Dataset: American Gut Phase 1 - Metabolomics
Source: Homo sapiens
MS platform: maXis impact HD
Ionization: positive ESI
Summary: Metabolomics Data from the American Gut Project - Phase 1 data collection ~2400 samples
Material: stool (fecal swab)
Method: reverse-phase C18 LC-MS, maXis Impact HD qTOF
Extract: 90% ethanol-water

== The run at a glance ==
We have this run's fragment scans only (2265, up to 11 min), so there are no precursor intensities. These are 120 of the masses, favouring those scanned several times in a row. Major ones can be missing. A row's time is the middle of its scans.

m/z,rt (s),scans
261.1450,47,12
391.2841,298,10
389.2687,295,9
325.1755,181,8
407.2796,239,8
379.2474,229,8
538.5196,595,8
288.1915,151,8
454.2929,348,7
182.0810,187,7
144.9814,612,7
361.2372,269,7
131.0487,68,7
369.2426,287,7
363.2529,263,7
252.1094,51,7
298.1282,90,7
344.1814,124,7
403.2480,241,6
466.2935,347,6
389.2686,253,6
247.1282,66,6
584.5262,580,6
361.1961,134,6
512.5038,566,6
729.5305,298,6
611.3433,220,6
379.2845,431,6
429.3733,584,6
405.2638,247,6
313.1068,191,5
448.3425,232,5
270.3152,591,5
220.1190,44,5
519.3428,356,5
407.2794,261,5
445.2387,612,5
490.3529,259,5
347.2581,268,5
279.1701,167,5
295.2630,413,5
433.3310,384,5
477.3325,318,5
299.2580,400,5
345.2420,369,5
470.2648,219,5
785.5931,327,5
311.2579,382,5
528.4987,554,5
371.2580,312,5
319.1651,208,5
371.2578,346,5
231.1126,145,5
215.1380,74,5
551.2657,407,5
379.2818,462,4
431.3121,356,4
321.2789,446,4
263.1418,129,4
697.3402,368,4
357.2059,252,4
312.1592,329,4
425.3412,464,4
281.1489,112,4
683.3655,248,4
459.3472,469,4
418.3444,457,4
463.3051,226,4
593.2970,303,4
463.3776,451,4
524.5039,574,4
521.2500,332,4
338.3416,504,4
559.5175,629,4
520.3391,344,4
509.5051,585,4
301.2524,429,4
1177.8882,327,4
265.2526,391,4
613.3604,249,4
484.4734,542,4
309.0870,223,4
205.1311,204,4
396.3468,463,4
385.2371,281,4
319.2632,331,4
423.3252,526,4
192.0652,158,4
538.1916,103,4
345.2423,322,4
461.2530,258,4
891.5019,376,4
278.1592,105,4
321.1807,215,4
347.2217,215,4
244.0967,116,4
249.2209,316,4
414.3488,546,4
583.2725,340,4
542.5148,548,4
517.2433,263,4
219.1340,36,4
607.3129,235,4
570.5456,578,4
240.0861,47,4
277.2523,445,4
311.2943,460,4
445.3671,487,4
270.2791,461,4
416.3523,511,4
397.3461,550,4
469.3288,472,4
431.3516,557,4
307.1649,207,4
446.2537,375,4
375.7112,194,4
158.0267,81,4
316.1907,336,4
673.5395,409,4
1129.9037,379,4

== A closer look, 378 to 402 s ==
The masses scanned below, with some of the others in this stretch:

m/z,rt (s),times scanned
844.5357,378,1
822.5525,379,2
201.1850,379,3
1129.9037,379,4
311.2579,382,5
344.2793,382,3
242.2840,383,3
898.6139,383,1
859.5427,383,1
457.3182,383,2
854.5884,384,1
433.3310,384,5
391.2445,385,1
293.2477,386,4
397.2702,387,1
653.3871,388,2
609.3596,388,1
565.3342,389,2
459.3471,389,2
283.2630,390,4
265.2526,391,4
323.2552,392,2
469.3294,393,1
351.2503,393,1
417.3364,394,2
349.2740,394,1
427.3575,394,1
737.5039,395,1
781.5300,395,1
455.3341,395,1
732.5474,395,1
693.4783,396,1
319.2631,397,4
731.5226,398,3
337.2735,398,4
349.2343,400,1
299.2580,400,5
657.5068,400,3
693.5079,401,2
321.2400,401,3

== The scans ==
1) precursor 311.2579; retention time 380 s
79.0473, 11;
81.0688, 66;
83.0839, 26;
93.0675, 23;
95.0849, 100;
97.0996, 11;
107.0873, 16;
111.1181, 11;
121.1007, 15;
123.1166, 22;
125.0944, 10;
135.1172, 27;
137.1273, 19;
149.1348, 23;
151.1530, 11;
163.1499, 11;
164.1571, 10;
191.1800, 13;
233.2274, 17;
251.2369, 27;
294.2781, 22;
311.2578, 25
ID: Composition C19H35O3+; not identified further. This scan alone may not settle the call.
Peak formulas, by exact mass:
- m/z 311.2578 C19H35O3+ precursor
- m/z 251.2369 C17H31O+
- m/z 191.1800 C14H23+
- m/z 135.1172 C10H15+
- m/z 123.1166 C9H15+
- m/z 121.1007 C9H13+
- m/z 95.0849 C7H11+
- m/z 81.0688 C6H9+

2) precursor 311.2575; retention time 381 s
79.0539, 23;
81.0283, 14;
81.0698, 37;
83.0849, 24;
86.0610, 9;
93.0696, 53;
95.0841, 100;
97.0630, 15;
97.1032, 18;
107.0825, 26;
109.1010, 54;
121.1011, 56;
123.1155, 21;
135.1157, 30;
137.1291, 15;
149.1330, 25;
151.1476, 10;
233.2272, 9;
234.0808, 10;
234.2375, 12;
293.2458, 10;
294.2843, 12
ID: Composition C19H35O3+; not identified further. This scan alone may not settle the call.
Peak formulas, by exact mass:
- m/z 293.2458 C19H33O2+
- m/z 151.1476 C11H19+
- m/z 149.1330 C11H17+
- m/z 135.1157 C10H15+
- m/z 121.1011 C9H13+
- m/z 109.1010 C8H13+
- m/z 93.0696 C7H9+
- m/z 83.0849 C6H11+
- m/z 81.0698 C6H9+
- m/z 79.0539 C6H7+

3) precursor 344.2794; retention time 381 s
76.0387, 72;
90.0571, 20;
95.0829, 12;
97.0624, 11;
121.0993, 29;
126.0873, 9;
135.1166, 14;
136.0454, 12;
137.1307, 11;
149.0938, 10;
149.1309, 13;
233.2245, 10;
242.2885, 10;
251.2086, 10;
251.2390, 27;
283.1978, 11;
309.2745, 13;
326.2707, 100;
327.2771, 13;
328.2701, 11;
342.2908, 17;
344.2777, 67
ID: Composition C19H38NO4+; not identified further.

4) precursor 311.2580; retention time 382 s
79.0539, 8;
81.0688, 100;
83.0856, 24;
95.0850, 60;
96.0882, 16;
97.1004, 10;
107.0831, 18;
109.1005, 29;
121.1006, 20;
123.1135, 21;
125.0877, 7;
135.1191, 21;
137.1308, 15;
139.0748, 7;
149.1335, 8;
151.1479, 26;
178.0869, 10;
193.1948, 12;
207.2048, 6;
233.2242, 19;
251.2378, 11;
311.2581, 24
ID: Composition C19H35O3+; not identified further. This scan alone may not settle the call.
Peak formulas, by exact mass:
- m/z 311.2581 C19H35O3+ precursor
- m/z 193.1948 C14H25+
- m/z 151.1479 C11H19+
- m/z 139.0748 C8H11O2+
- m/z 121.1006 C9H13+
- m/z 109.1005 C8H13+
- m/z 97.1004 C7H13+
- m/z 95.0850 C7H11+
- m/z 83.0856 C6H11+
- m/z 81.0688 C6H9+
- m/z 79.0539 C6H7+

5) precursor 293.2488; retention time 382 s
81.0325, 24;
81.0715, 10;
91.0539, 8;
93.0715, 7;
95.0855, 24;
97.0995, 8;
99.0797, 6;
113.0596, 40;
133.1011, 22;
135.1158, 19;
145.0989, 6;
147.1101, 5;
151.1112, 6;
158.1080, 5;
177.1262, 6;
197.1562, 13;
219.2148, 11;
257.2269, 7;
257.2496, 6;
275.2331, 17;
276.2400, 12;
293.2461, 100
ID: Mass differences fit 2 H2O to 257.2269. Small ions: 133.1011 C10H13+, 113.0596 C6H9O2+, 95.0855 C7H11+, 91.0539 C7H7+. Often a marker: 91.0539 (benzyl or tropylium); isomers are possible. Formula: undetermined. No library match.

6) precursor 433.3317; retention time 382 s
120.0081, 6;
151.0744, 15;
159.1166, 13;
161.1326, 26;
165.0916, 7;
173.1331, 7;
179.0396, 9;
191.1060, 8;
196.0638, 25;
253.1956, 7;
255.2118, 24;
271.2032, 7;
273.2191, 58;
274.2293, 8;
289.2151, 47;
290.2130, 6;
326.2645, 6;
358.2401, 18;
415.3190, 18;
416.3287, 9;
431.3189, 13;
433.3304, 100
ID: Composition C27H45O4+; not identified further.

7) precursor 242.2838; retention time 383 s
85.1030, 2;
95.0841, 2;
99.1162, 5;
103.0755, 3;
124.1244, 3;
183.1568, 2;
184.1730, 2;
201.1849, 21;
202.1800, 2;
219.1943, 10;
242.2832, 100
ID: Composition C16H36N+; not identified further. This scan alone may not settle the call.

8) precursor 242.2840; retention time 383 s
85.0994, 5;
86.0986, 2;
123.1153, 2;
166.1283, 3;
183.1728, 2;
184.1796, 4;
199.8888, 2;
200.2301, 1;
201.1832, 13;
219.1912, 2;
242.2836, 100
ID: Ion formula probably C16H36N+.

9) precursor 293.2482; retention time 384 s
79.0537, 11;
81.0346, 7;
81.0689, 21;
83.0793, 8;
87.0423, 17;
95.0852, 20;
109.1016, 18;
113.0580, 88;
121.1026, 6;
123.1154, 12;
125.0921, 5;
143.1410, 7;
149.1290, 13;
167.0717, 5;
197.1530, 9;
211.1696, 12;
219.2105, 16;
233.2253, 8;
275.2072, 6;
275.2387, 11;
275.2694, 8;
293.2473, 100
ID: Ion formula probably C19H33O2+. This scan alone may not settle the call.

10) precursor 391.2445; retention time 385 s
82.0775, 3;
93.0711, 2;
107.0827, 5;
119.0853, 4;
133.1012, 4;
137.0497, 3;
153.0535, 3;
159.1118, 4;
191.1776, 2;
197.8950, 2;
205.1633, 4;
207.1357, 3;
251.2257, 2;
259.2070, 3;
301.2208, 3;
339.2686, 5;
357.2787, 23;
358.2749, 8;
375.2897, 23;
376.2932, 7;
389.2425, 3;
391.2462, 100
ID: Small ions: 133.1012 C10H13+, 119.0853 C9H11+. Formula: undetermined. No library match.

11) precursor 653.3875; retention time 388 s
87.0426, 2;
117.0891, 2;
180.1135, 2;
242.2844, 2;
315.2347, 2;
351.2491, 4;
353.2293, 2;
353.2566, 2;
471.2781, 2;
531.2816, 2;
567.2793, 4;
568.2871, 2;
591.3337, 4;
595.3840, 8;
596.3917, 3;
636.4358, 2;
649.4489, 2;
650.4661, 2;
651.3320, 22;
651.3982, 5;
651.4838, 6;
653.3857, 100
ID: Ion formula probably C33H58NaO11+. This ion alone may not settle the call.

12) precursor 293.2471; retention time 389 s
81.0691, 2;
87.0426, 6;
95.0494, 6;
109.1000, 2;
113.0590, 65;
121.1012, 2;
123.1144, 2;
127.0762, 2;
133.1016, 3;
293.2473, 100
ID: Composition C19H33O2+; not identified further.
Peak formulas, by exact mass:
- m/z 293.2473 C19H33O2+ precursor
- m/z 133.1016 C10H13+
- m/z 113.0590 C6H9O2+
- m/z 95.0494 C6H7O+
Ranked candidates for C19H32O2 [M+H]+:
- 0.07 2-methyl-4-tetradec-13-enyl-2H-furan-5-one, C=CCCCCCCCCCCCCC1=CC(C)OC1=O
- 0.93 something else

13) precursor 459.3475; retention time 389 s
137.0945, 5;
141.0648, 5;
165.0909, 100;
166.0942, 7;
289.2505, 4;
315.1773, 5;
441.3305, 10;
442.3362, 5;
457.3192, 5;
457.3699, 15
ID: Likely formula C29H46O4 ([M+H]+, ion C29H47O4+).
Peak formulas, by exact mass:
- m/z 165.0909 C10H13O2+

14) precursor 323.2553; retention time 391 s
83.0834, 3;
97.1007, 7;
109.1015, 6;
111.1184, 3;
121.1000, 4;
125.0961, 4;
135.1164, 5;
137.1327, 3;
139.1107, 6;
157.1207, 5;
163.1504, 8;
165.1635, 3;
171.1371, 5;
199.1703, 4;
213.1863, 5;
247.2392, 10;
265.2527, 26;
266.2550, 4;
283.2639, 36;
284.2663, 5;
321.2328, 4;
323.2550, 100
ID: Ion formula probably C18H36NaO3+.
Peak formulas, by exact mass:
- m/z 323.2550 C18H36NaO3+ precursor
- m/z 265.2527 C18H33O+
- m/z 171.1371 C10H19O2+
- m/z 165.1635 C12H21+
- m/z 139.1107 C9H15O+
- m/z 137.1327 C10H17+
- m/z 135.1164 C10H15+
- m/z 125.0961 C8H13O+
- m/z 121.1000 C9H13+
- m/z 109.1015 C8H13+
- m/z 97.1007 C7H13+

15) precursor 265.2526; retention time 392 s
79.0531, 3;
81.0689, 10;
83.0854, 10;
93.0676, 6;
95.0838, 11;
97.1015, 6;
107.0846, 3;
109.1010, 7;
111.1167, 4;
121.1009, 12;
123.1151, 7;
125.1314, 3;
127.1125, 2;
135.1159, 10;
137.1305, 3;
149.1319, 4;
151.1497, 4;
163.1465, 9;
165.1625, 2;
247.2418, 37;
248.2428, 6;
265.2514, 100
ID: Composition C18H33O+; not identified further. Class: Fatty Acyls.
Peak formulas, by exact mass:
- m/z 265.2514 C18H33O+ precursor
- m/z 247.2418 C18H31+
- m/z 165.1625 C12H21+
- m/z 149.1319 C11H17+
- m/z 135.1159 C10H15+
- m/z 125.1314 C9H17+
- m/z 121.1009 C9H13+
- m/z 111.1167 C8H15+
- m/z 109.1010 C8H13+
- m/z 107.0846 C8H11+
- m/z 97.1015 C7H13+
- m/z 83.0854 C6H11+
- m/z 81.0689 C6H9+
- m/z 79.0531 C6H7+

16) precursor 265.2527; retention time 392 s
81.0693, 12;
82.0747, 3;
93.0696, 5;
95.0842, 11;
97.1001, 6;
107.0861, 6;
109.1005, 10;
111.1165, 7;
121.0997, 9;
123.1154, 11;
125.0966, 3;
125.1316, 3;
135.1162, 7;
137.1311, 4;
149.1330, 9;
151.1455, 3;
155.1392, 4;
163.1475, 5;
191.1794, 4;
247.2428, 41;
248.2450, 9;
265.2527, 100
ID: Composition C18H33O+; not identified further.

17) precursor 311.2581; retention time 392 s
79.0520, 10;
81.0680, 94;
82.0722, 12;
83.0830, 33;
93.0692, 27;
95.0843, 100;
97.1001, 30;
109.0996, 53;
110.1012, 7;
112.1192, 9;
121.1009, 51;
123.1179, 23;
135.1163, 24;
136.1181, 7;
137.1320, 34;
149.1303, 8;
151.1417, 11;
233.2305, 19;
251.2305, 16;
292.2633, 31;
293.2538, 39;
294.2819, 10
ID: Composition C19H35O3+; not identified further. This scan alone may not settle the call. Some main peaks are unassigned, so the spectrum may be mixed.

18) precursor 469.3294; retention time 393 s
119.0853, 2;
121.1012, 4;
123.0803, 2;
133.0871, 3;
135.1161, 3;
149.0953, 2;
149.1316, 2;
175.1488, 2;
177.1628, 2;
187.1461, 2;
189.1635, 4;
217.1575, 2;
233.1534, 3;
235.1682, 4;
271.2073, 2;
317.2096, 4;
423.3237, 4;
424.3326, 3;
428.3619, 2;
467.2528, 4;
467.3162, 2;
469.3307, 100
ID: Composition C30H45O4+; not identified further.
Peak formulas, by exact mass:
- m/z 469.3307 C30H45O4+ precursor
- m/z 424.3326 C29H44O2+•
- m/z 423.3237 C29H43O2+
- m/z 317.2096 C20H29O3+
- m/z 235.1682 C15H23O2+
- m/z 233.1534 C15H21O2+
- m/z 217.1575 C15H21O+
- m/z 189.1635 C14H21+
- m/z 177.1628 C13H21+
- m/z 149.1316 C11H17+
- m/z 149.0953 C10H13O+
- m/z 135.1161 C10H15+
- m/z 123.0803 C8H11O+
- m/z 121.1012 C9H13+
- m/z 119.0853 C9H11+

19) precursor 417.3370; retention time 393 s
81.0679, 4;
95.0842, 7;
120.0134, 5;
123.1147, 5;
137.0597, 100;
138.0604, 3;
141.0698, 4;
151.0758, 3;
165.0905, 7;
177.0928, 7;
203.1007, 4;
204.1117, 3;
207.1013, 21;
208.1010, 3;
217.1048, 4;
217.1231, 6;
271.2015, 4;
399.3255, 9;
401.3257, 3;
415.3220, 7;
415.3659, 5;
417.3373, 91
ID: Ion formula probably C27H45O3+.
Peak formulas, by exact mass:
- m/z 417.3373 C27H45O3+ precursor
- m/z 399.3255 C27H43O2+
- m/z 207.1013 C12H15O3+
- m/z 165.0905 C10H13O2+
- m/z 137.0597 C8H9O2+

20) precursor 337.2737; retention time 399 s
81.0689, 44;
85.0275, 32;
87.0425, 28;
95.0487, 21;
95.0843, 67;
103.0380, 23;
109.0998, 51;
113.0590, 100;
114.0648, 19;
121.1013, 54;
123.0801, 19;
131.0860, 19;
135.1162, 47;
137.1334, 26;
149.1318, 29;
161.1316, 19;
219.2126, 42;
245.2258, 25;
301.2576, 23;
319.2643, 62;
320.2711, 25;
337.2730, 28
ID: Composition C21H37O3+; not identified further.

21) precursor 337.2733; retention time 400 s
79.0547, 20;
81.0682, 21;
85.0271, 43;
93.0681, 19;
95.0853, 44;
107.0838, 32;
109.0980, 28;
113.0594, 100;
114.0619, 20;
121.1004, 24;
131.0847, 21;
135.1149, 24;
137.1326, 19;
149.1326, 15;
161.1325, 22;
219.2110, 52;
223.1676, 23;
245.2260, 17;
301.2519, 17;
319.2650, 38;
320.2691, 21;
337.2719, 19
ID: Composition C21H37O3+; not identified further.

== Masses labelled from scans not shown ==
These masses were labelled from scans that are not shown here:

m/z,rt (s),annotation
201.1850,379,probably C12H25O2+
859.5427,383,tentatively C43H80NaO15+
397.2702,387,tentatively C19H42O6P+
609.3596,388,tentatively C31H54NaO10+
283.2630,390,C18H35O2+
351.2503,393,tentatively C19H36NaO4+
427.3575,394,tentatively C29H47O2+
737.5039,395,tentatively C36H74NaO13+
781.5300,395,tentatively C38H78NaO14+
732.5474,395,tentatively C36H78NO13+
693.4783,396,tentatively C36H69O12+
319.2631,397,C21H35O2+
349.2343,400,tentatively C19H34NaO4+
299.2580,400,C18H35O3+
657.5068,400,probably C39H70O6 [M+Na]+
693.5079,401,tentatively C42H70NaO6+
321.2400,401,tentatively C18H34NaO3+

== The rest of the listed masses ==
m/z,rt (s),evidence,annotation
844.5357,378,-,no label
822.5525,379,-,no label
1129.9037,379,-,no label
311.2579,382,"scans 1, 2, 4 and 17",probably C19H35O3+
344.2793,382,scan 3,probably C19H38NO4+
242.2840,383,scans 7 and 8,probably C16H36N+
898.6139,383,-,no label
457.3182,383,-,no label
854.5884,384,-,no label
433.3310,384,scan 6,probably C27H45O4+
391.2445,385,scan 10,no label
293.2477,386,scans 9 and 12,tentatively C19H33O2+
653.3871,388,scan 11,tentatively C33H58NaO11+
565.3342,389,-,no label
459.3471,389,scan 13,probably C29H46O4 [M+H]+
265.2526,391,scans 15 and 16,C18H33O+
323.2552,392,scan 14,tentatively C18H36NaO3+
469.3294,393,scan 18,C30H45O4+
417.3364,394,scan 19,tentatively C27H45O3+
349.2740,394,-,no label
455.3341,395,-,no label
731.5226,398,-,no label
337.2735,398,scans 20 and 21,probably C21H37O3+